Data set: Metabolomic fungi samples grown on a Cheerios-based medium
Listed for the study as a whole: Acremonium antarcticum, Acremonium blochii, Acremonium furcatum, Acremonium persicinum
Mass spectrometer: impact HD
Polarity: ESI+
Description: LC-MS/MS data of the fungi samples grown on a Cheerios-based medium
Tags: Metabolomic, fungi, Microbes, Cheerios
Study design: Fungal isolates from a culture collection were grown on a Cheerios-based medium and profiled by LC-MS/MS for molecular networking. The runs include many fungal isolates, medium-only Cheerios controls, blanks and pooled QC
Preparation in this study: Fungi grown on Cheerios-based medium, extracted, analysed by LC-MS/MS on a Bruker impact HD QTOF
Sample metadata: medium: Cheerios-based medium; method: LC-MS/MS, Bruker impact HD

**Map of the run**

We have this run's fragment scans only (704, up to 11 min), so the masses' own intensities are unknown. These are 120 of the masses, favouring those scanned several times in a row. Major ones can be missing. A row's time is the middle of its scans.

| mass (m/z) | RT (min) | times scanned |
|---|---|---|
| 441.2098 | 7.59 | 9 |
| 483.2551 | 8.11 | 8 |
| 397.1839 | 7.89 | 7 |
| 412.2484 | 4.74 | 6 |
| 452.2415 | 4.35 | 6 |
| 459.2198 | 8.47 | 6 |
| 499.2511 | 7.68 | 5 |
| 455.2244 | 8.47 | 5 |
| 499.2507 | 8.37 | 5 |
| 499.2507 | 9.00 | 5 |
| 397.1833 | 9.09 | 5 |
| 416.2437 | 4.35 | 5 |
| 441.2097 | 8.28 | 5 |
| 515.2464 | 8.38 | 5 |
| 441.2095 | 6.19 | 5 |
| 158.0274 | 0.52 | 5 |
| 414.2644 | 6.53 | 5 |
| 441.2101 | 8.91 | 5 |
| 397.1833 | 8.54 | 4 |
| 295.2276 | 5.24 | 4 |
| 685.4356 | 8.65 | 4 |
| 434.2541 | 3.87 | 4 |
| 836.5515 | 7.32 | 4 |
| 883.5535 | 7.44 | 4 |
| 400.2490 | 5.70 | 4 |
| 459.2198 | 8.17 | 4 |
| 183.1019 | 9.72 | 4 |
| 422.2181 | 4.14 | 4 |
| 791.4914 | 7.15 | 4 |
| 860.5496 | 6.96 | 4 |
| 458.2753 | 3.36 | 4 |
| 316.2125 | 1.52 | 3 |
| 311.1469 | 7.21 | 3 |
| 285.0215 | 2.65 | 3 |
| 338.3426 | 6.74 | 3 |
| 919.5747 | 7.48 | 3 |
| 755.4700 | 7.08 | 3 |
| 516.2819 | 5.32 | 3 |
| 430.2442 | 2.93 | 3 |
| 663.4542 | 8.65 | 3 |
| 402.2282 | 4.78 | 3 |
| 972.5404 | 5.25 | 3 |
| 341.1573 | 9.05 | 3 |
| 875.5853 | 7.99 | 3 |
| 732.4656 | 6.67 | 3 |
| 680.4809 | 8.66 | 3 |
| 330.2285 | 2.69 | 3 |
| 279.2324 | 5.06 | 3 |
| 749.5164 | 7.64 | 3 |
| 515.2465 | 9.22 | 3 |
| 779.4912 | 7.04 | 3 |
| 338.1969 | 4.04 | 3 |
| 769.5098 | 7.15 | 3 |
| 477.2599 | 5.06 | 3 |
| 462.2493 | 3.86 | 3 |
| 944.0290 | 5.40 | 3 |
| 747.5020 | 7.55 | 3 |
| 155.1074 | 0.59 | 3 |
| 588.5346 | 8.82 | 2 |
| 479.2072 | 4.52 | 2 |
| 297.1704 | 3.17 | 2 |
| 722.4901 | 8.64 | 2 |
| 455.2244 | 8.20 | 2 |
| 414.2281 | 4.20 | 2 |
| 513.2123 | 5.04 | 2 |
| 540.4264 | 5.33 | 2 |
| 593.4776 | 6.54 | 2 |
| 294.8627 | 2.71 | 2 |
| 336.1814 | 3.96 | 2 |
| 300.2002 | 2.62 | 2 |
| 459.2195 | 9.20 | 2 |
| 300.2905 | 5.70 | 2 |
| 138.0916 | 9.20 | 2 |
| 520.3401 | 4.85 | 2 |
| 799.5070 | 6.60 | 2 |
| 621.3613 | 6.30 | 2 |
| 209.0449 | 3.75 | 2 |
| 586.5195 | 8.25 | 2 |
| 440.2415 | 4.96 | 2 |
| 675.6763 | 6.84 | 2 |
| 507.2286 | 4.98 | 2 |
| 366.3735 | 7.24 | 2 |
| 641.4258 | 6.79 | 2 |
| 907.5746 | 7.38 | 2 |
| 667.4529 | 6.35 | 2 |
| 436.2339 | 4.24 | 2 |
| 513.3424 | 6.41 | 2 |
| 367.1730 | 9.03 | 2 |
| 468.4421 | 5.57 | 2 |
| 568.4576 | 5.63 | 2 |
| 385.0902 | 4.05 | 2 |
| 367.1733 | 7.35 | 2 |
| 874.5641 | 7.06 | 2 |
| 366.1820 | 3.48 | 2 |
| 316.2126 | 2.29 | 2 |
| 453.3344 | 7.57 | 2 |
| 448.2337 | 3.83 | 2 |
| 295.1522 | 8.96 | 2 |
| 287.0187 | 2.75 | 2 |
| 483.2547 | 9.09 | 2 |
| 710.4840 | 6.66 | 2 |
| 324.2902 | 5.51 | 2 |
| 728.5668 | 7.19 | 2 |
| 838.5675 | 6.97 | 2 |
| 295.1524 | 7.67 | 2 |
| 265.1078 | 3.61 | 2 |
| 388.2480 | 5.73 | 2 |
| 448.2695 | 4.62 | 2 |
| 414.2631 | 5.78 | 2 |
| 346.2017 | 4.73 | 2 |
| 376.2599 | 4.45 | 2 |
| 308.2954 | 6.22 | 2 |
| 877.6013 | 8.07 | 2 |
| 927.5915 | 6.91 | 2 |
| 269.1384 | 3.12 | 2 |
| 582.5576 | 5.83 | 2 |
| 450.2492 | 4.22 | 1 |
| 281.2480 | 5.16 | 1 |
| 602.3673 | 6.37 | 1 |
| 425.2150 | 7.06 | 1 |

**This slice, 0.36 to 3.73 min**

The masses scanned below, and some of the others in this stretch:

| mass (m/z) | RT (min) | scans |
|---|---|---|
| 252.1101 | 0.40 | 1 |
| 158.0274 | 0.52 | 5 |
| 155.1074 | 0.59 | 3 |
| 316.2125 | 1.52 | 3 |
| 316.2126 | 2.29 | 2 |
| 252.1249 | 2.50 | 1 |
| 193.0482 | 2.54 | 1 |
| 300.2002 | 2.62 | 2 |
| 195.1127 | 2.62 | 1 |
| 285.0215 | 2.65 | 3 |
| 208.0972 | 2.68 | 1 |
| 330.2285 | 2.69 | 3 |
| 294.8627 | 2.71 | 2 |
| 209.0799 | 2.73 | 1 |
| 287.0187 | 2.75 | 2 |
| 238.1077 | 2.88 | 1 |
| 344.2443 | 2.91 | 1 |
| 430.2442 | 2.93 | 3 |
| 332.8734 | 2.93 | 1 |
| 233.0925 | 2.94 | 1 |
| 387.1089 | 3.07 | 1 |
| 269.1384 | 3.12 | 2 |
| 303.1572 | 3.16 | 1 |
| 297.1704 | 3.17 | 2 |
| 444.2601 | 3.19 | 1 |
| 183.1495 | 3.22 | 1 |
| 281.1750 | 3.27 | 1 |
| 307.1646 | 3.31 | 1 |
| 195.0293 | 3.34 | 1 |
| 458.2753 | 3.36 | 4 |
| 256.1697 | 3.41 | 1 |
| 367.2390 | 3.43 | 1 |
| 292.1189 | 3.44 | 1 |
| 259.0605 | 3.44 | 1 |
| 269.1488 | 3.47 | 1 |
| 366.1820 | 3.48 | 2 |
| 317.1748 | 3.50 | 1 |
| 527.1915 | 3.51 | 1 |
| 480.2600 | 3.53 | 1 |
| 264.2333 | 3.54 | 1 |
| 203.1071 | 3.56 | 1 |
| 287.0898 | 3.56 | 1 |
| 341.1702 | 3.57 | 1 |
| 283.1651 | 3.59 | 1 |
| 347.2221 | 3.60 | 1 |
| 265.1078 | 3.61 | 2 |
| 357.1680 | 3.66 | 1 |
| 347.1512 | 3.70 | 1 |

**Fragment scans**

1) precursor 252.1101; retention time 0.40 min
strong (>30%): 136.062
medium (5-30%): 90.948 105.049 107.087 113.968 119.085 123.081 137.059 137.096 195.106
Likely formula C10H13N5O3 ([M+H]+, ion C10H14N5O3+). (p = 0.93).
Fragment ions:
- 136.062 C5H6N5+
- 137.059 C6H7N3O+•
Possible structures for C10H13N5O3 [M+H]+ (probability):
- 27% Deoxyadenosine, Nc1ncnc2c1ncn2C1CC(O)C(CO)O1
- 4% cordycepin, Nc1ncnc2c1ncn2C1OC(CO)CC1O
- 3% 5'-deoxyadenosine, CC1OC(n2cnc3c(N)ncnc32)C(O)C1O
- 66% not listed

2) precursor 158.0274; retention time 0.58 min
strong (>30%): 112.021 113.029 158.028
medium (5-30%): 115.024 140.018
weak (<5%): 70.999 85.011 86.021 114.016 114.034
Likely Cc1ncsc1CC(=O)O (C6H7NO2S, [M+H]+). (p = 0.74).
Fragment ions:
- 85.011 C4H5S+ loss of C2H3NO2
- 112.021 C5H6NS+ loss of CH2O2
- 158.028 C6H8NO2S+ precursor
Possible structures for C6H7NO2S [M+H]+ (probability):
- 74% Cc1ncsc1CC(=O)O
- 26% not listed

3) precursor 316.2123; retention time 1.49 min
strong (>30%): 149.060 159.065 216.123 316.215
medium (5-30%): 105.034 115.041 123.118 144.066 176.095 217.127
[M+H]+ of C16H29NO5; a weak lead is COC(=O)CCC(=O)OCCN1C(C)(C)CC(O)CC1(C)C or something close to it. (p = 0.52).
Fragment ions:
- 105.034 C7H5O+
- 144.066 C6H10NO3+
- 149.060 C9H9O2+
- 159.065 C7H11O4+
- 216.123 C10H18NO4+
- 316.215 C16H30NO5+ precursor
Possible structures for C16H29NO5 [M+H]+ (probability):
- 41% COC(=O)CCC(=O)OCCN1C(C)(C)CC(O)CC1(C)C
- 7% C=C(CC(=O)OC)OOCCN1C(C)(C)CC(O)CC1(C)C
- 5% COC(=O)CCC(=O)OCCN1C(C)(C)CCC(O)C1(C)C
- 47% not listed

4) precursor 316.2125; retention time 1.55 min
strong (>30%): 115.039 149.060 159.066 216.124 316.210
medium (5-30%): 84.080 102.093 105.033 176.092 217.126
[M+H]+ of C16H29NO5; a weak lead is COC(=O)CCC(=O)OCCN1C(C)(C)CC(O)CC1(C)C or something close to it. (p = 0.52).
Fragment ions:
- 105.033 C7H5O+
- 115.039 C5H7O3+
- 149.060 C9H9O2+
- 159.066 C7H11O4+
- 176.092 C7H14NO4+
- 216.124 C10H18NO4+
- 316.210 C16H30NO5+ precursor
Possible structures for C16H29NO5 [M+H]+ (probability):
- 41% COC(=O)CCC(=O)OCCN1C(C)(C)CC(O)CC1(C)C
- 7% C=C(CC(=O)OC)OOCCN1C(C)(C)CC(O)CC1(C)C
- 5% COC(=O)CCC(=O)OCCN1C(C)(C)CCC(O)C1(C)C
- 47% not listed

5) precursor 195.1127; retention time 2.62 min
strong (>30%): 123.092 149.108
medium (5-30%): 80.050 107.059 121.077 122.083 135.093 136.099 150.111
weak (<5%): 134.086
Likely formula C10H14N2O2 ([M+H]+, ion C10H15N2O2+). (p = 0.95).
Fragment ions:
- 80.050 C5H6N+
- 121.077 C7H9N2+ loss of C3H6O2
- 122.083 C7H10N2+•
- 135.093 C8H11N2+ loss of C2H4O2
- 149.108 C9H13N2+ loss of CH2O2
Possible structures for C10H14N2O2 [M+H]+ (probability):
- 10% 4-(5,6-dimethylpyrazin-2-yl)butanoic acid, Cc1ncc(CCCC(=O)O)nc1C
- 7% Cc1cnc(C)c(CCCC(=O)O)n1 (in silico)
- 4% Cc1cnc(CCCC(=O)O)c(C)n1 (in silico)
- 79% not listed

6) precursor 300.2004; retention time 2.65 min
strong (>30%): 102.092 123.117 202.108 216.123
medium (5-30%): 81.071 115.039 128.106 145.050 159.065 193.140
Likely magnesium adduct ion: MgC12H31NO4Na+. (p = 0.56)

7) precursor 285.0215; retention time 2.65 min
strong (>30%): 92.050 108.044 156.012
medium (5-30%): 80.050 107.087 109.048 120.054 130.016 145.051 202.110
Likely Sulfachloropyridazine, Nc1ccc(S(=O)(=O)Nc2ccc(Cl)nn2)cc1 (C10H9ClN4O2S, [M+H]+). (p = 0.86).
Fragment ions:
- 80.050 C5H6N+
- 92.050 C6H6N+ from *c1ccc(N)cc1
- 108.044 C6H6NO+
- 130.016 C4H5ClN3+ from *Nc1ccc(Cl)nn1
- 145.051 C7H5N4+
- 156.012 C6H6NO2S+ from *S(=O)(=O)c1ccc(N)cc1
Possible structures for C10H9ClN4O2S [M+H]+ (probability):
- 86% Sulfachloropyridazine, Nc1ccc(S(=O)(=O)Nc2ccc(Cl)nn2)cc1
- 4% Sulfaclozine, Nc1ccc(S(=O)(=O)Nc2cncc(Cl)n2)cc1
- 10% not listed

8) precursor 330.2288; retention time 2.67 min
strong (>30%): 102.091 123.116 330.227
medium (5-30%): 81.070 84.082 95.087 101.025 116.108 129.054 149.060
Likely formula C17H31NO5 ([M+H]+, ion C17H32NO5+). (p = 0.76).
Fragment ions:
- 81.070 C6H9+
- 95.087 C7H11+
- 102.091 C5H12NO+
- 116.108 C6H14NO+
- 123.116 C9H15+
- 149.060 C9H9O2+
- 330.227 C17H32NO5+ precursor
Possible structures for C17H31NO5 [M+H]+ (probability):
- 19% CCOC(=O)CCC(=O)OC1CC(C)(C)N(CCO)C(C)(C)C1 (in silico)
- 81% not listed

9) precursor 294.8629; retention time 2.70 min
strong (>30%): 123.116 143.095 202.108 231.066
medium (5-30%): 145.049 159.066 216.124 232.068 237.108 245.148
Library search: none. Formula: undetermined.

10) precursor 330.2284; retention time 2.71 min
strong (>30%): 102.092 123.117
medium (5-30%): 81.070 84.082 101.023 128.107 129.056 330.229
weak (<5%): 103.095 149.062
Likely formula C17H31NO5 ([M+H]+, ion C17H32NO5+). (p = 0.90).
Fragment ions:
- 81.070 C6H9+
- 84.082 C5H10N+
- 101.023 C4H5O3+
- 102.092 C5H12NO+
- 123.117 C9H15+
- 128.107 C7H14NO+
- 129.056 C6H9O3+
- 330.229 C17H32NO5+ precursor
Possible structures for C17H31NO5 [M+H]+ (probability):
- 20% CCOC(=O)CCC(=O)OC1CC(C)(C)N(CCO)C(C)(C)C1 (in silico)
- 3% CCOC(=O)CCC(=O)OC(C)N1C(C)(C)CC(O)CC1(C)C
- 77% not listed

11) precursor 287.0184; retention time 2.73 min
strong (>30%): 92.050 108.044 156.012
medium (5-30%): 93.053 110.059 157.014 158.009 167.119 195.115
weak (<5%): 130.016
Tentatively Sulfachloropyridazine, Nc1ccc(S(=O)(=O)Nc2ccc(Cl)nn2)cc1 (C10H9ClN4O2S, [M+H]+). What was isolated is the M+2 isotope of that ion. (p = 0.70)

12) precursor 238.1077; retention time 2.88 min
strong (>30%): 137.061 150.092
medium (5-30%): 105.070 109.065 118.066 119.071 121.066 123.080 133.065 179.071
Likely formula C12H15NO4 ([M+H]+, ion C12H16NO4+). (p = 0.96).
Fragment ions:
- 105.070 C8H9+
- 109.065 C7H9O+
- 118.066 C8H8N+
- 121.066 C8H9O+
- 133.065 C9H9O+
- 137.061 C8H9O2+
- 150.092 C9H12NO+ loss of C3H4O3
- 179.071 C10H11O3+ loss of C2H5NO

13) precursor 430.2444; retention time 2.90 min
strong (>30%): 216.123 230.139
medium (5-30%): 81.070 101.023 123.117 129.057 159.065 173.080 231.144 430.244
Likely formula C21H35NO8 ([M+H]+, ion C21H36NO8+). (p = 0.79).
Fragment ions:
- 81.070 C6H9+
- 101.023 C4H5O3+
- 123.117 C9H15+
- 159.065 C7H11O4+
- 173.080 C8H13O4+
- 216.123 C10H18NO4+
- 230.139 C11H20NO4+
- 430.244 C21H36NO8+ precursor
Possible structures for C21H35NO8 [M+H]+ (probability):
- 49% COC(=O)CCC(=O)OCCN1C(C)(C)CC(OC(=O)CCC(=O)OC)CC1(C)C
- 3% CC1(C)CC(OC(=O)CCCC(=O)O)CC(C)(C)N1CCOC(=O)CCCC(=O)O (in silico)
- 48% not listed

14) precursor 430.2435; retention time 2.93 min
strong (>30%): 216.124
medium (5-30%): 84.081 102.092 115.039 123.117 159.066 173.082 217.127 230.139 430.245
Likely COC(=O)CCC(=O)OCCN1C(C)(C)CC(OC(=O)CCC(=O)OC)CC1(C)C (C21H35NO8, [M+H]+). (p = 0.76).
Fragment ions:
- 84.081 C5H10N+ tetrahydropyridinium (piperidine type)
- 102.092 C5H12NO+
- 115.039 C5H7O3+ from *C(=O)CCC(=O)OC
- 123.117 C9H15+
- 159.066 C7H11O4+ from *CCOC(=O)CCC(=O)OC
- 173.082 C8H13O4+
- 216.124 C10H18NO4+
- 230.139 C11H20NO4+
- 430.245 C21H36NO8+ precursor
Possible structures for C21H35NO8 [M+H]+ (probability):
- 76% COC(=O)CCC(=O)OCCN1C(C)(C)CC(OC(=O)CCC(=O)OC)CC1(C)C
- 24% not listed

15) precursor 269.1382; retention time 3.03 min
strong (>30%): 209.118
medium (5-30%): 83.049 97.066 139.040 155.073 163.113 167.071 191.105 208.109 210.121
Likely formula C14H20O5 ([M+H]+, ion C14H21O5+). (p = 0.92).
Fragment ions:
- 83.049 C5H7O+
- 97.066 C6H9O+
- 139.040 C7H7O3+
- 167.071 C9H11O3+
- 208.109 C12H16O3+•
- 209.118 C12H17O3+ loss of C2H4O2

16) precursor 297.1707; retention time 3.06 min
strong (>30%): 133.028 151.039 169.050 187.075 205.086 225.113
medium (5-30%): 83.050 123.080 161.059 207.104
Likely formula C16H24O5 ([M+H]+, ion C16H25O5+). This scan alone may not settle the call. (p = 0.72).
Fragment ions:
- 83.050 C5H7O+
- 133.028 C8H5O2+
- 151.039 C8H7O3+
- 169.050 C8H9O4+
- 225.113 C12H17O4+ loss of C4H8O

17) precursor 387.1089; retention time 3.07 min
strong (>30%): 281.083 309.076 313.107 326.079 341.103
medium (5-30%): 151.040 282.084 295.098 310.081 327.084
Likely formula C20H18O8 ([M+H]+, ion C20H19O8+). (p = 0.92).
Fragment ions:
- 151.040 C8H7O3+
- 295.098 C18H15O4+ loss of C2H4O4
- 309.076 C18H13O5+ loss of C2H6O3
- 326.079 C18H14O6+•
- 341.103 C19H17O6+ loss of CH2O2

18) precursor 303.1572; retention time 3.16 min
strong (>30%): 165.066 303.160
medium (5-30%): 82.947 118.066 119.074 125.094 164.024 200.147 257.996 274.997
Ion formula probably C16H24NaO4+. Another ion of the same compound would help confirm this. Some main peaks are unassigned, so the spectrum may be mixed.

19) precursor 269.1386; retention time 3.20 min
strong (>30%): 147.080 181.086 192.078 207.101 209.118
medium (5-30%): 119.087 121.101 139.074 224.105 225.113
Likely formula C14H20O5 ([M+H]+, ion C14H21O5+). This scan alone may not settle the call. (p = 0.93).
Fragment ions:
- 121.101 C9H13+
- 147.080 C10H11O+
- 181.086 C10H13O3+ loss of C4H8O2
- 192.078 C11H12O3+•
- 209.118 C12H17O3+ loss of C2H4O2
- 224.105 C12H16O4+•
- 225.113 C12H17O4+ loss of C2H4O

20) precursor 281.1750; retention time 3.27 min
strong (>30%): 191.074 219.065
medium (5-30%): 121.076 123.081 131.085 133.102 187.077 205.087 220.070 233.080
Ion formula probably C16H25O4+. Some main peaks are unassigned, so the spectrum may be mixed.

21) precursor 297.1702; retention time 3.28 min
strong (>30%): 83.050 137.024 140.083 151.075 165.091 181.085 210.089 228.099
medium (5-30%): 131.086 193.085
Likely formula C16H24O5 ([M+H]+, ion C16H25O5+). (p = 0.97).
Fragment ions:
- 83.050 C5H7O+
- 131.086 C10H11+
- 137.024 C7H5O3+
- 151.075 C9H11O2+
- 165.091 C10H13O2+
- 193.085 C11H13O3+
- 210.089 C11H14O4+•
Possible structures for C16H24O5 [M+H]+ (probability):
- 22% Pseudopestalone, CC(C)=CCC1(O)C2=C(CC(O)C1O)C(=O)CC(C)(C)O2
- 4% Pestalotheol F, CC1(C)CC(=O)C2=C(CC3CC(C(C)(C)O)OC3C2O)O1
- 74% not listed

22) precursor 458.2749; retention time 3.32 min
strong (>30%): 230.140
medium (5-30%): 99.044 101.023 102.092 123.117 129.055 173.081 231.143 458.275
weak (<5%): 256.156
Likely formula C23H39NO8 ([M+H]+, ion C23H40NO8+). (p = 0.92). Likely class: Carboxylic acids and derivatives.
Fragment ions:
- 99.044 C5H7O2+
- 101.023 C4H5O3+
- 102.092 C5H12NO+
- 123.117 C9H15+
- 129.055 C6H9O3+
- 173.081 C8H13O4+
- 230.140 C11H20NO4+
- 458.275 C23H40NO8+ precursor
Possible structures for C23H39NO8 [M+H]+ (probability):
- 22% CCOC(=O)CCC(=O)OCCN1C(C)(C)CC(OC(=O)CCC(=O)OCC)CC1(C)C (in silico)
- 78% not listed

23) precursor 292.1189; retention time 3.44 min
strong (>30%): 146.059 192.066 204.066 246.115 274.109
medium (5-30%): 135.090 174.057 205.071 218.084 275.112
Likely formula C15H17NO5 ([M+H]+, ion C15H18NO5+). (p = 0.93).
Fragment ions:
- 192.066 C10H10NO3+
- 204.066 C11H10NO3+ loss of C4H8O2
- 274.109 C15H16NO4+ loss of H2O

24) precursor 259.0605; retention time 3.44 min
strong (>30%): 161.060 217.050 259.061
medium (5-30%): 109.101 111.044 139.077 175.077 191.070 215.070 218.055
Ion formula probably C14H11O5+. The call may need more than this one scan. (p = 0.65).
Fragment ions:
- 111.044 C6H7O2+
- 161.060 C10H9O2+ loss of C4H2O3
- 215.070 C13H11O3+ loss of CO2
- 217.050 C12H9O4+ loss of C2H2O
- 259.061 C14H11O5+ precursor
Possible structures for C14H10O5 [M+H]+ (probability):
- 15% Cc1cc2cc(O)cc(O)c2c2oc(O)cc(=O)c12
- 85% not listed

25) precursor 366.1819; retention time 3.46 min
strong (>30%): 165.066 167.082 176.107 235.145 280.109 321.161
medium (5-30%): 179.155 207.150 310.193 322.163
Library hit: Brevianamide A; C21H23N3O3; [M+H]+; CC1(C)C2CC34CCCN3C(=O)C2(CC12Nc1ccccc1C2=O)NC4=O.
Fragment ions:
- 165.066 C8H9N2O2+
- 167.082 C8H11N2O2+
- 176.107 C11H14NO+
- 179.155 C11H19N2+
- 207.150 C12H19N2O+
- 235.145 C13H19N2O2+
- 280.109 C16H14N3O2+ loss of C5H10O
- 321.161 C20H21N2O2+ loss of CH3NO

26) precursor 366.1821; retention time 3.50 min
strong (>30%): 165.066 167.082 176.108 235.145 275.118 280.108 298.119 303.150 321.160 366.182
Likely Brevianamide A, CC1(C)C2CC34CCCN3C(=O)C2(CC12Nc1ccccc1C2=O)N=C4O or a close isomer (C21H23N3O3, [M+H]+). (p = 0.74).
Fragment ions:
- 165.066 C8H9N2O2+
- 167.082 C8H11N2O2+
- 176.108 C11H14NO+
- 235.145 C13H19N2O2+
- 275.118 C18H15N2O+ loss of C3H9NO2
- 280.108 C16H14N3O2+ loss of C5H10O
- 298.119 C16H16N3O3+ loss of C5H8
- 303.150 C20H19N2O+ loss of CH5NO2
- 321.160 C20H21N2O2+ loss of CH3NO
- 366.182 C21H24N3O3+ precursor
Possible structures for C21H23N3O3 [M+H]+ (probability):
- 36% Brevianamide A, CC1(C)C2CC34CCCN3C(=O)C2(CC12Nc1ccccc1C2=O)N=C4O
- 7% Brevianamide Y, CC1(C)C2CC34CCCN3C(=O)C2(CC12C(=O)Nc1ccccc12)NC4=O
- 4% Brevianamide C, CC(C)C1CC23CCCN2C(=O)C1(C=C1Nc2ccccc2C1=O)NC3=O
- 53% not listed

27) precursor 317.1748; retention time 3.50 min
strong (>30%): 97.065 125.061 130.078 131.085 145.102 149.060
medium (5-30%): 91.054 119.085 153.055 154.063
Ion formula probably C19H25O4+. (p = 0.80).
Fragment ions:
- 91.054 C7H7+
- 97.065 C6H9O+
- 119.085 C9H11+
- 125.061 C7H9O2+
- 130.078 C10H10+•
- 131.085 C10H11+
- 145.102 C11H13+
- 149.060 C9H9O2+
- 153.055 C8H9O3+
- 154.063 C8H10O3+•

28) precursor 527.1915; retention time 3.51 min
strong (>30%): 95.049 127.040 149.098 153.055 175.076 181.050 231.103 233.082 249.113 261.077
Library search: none. Formula: undetermined. Small ions: 153.055 C8H9O3+, 95.049 C6H7O+.

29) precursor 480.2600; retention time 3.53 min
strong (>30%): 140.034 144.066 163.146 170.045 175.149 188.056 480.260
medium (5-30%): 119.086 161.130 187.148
Ion formula C25H38NO8+; adduct and structure open. (p = 0.94).
Fragment ions:
- 119.086 C9H11+
- 140.034 C6H6NO3+
- 144.066 C6H10NO3+
- 170.045 C7H8NO4+
- 175.149 C13H19+
- 188.056 C7H10NO5+
- 480.260 C25H38NO8+ precursor

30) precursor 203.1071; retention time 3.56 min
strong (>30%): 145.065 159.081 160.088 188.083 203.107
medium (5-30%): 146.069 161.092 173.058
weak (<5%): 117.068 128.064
Ion formula C13H15O2+; adduct and structure open. (p = 1.00).
Fragment ions:
- 145.065 C10H9O+ loss of C3H6O
- 159.081 C11H11O+ loss of C2H4O
- 160.088 C11H12O+•
- 188.083 C12H12O2+•
- 203.107 C13H15O2+ precursor
Possible structures for C13H14O2 [M+H]+ (probability):
- 15% 2,3,5,7-tetramethylchromen-4-one, Cc1cc(C)c2c(=O)c(C)c(C)oc2c1
- 9% 2,3,6,7-tetramethylchromen-4-one, Cc1cc2oc(C)c(C)c(=O)c2cc1C
- 76% not listed

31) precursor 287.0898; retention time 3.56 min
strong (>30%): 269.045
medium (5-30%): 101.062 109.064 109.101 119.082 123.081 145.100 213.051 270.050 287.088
Ion formula probably C14H16NaO5+.

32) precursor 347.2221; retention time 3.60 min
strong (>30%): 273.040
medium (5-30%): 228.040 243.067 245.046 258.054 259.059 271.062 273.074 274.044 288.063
Ion formula probably C21H31O4+. Another ion of the same compound would help confirm this. Some main peaks are unassigned, so the spectrum may be mixed.

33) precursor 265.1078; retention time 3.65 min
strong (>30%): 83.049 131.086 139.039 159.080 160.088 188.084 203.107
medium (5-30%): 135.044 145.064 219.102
Likely formula C14H16O5 ([M+H]+, ion C14H17O5+). (p = 0.97).
Fragment ions:
- 83.049 C5H7O+
- 131.086 C10H11+
- 135.044 C8H7O2+
- 139.039 C7H7O3+
- 145.064 C10H9O+
- 159.080 C11H11O+
- 160.088 C11H12O+•
- 188.084 C12H12O2+•
- 203.107 C13H15O2+ loss of CH2O3
- 219.102 C13H15O3+ loss of CH2O2
Possible structures for C14H16O5 [M+H]+ (probability):
- 19% Infectopyrone, COc1cc(C(C)=CC(C)=CC(=O)O)oc(=O)c1C
- 81% not listed

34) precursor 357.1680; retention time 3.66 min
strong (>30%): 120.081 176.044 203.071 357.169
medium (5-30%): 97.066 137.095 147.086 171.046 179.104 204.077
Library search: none. Formula: undetermined. Small ions: 120.081 C8H10N+. Commonly read as 120.081 (phenylalanine immonium), though other structures fit.

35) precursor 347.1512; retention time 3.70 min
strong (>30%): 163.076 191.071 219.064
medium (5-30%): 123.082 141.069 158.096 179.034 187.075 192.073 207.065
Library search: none. Formula: undetermined.

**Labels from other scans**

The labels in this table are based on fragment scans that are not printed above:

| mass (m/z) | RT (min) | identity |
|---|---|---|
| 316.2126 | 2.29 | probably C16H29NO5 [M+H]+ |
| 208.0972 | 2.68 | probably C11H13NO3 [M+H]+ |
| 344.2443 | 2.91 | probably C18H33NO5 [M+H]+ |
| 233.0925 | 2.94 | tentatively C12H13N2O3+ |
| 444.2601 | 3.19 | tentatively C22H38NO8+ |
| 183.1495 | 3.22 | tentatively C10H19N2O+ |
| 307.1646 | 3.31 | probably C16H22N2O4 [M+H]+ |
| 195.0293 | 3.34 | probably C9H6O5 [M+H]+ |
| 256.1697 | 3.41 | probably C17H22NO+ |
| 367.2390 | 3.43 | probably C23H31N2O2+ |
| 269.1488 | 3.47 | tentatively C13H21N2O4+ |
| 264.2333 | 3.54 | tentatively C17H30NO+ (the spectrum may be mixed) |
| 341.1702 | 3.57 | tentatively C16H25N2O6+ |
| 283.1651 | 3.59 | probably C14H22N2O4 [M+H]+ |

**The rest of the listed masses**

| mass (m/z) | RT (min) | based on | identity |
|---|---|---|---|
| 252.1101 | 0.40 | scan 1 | probably C10H13N5O3 [M+H]+ |
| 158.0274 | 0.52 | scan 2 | likely Cc1ncsc1CC(=O)O, C6H7NO2S [M+H]+ |
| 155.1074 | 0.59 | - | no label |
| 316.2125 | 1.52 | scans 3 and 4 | tentatively COC(=O)CCC(=O)OCCN1C(C)(C)CC(O)CC1(C)C or an isomer, C16H29NO5 [M+H]+, usually a lab contaminant |
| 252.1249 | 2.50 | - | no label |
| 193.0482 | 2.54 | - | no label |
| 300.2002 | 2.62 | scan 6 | probably a magnesium adduct ion |
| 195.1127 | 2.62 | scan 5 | probably C10H14N2O2 [M+H]+ |
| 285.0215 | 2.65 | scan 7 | likely Sulfachloropyridazine, C10H9ClN4O2S [M+H]+, often an added standard |
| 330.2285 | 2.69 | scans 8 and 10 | probably C17H31NO5 [M+H]+ |
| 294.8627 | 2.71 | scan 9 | no label |
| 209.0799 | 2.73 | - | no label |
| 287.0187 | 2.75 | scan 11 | perhaps an isotope peak of C10H10ClN4O2S+ |
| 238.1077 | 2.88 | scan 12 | probably C12H15NO4 [M+H]+ |
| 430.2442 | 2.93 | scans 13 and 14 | likely COC(=O)CCC(=O)OCCN1C(C)(C)CC(OC(=O)CCC(=O)OC)CC1(C)C, C21H35NO8 [M+H]+, usually a lab contaminant |
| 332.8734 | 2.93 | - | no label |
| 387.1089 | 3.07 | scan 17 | probably C20H18O8 [M+H]+ |
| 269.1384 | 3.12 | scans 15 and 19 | probably C14H20O5 [M+H]+ |
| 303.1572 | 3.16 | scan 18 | tentatively C16H24NaO4+ (the spectrum may be mixed) |
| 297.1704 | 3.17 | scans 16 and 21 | probably C16H24O5 [M+H]+ |
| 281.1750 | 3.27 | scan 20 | tentatively C16H25O4+ (the spectrum may be mixed) |
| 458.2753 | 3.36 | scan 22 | probably C23H39NO8 [M+H]+ |
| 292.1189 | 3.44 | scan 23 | probably C15H17NO5 [M+H]+ |
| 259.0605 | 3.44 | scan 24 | tentatively C14H11O5+ |
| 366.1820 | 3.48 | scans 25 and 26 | putatively Brevianamide A, C21H23N3O3 [M+H]+ |
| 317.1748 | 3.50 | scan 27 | tentatively C19H25O4+ |
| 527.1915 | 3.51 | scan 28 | no label |
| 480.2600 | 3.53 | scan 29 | C25H38NO8+ |
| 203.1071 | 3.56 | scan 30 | C13H15O2+ |
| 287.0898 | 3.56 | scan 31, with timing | probably [M+Na]+ of the molecule that gives 265.1078 (C14H16O5) |
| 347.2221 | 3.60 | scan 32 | tentatively C21H31O4+ (the spectrum may be mixed) |
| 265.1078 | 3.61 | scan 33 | probably C14H16O5 [M+H]+ |
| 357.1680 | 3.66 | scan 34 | no label |
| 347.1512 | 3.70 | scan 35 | no label |

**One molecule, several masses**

- At 3.61 min, 2 masses probably come from one molecule, C14H16O5: 265.1078 [M+H]+ and 287.0898 [M+Na]+.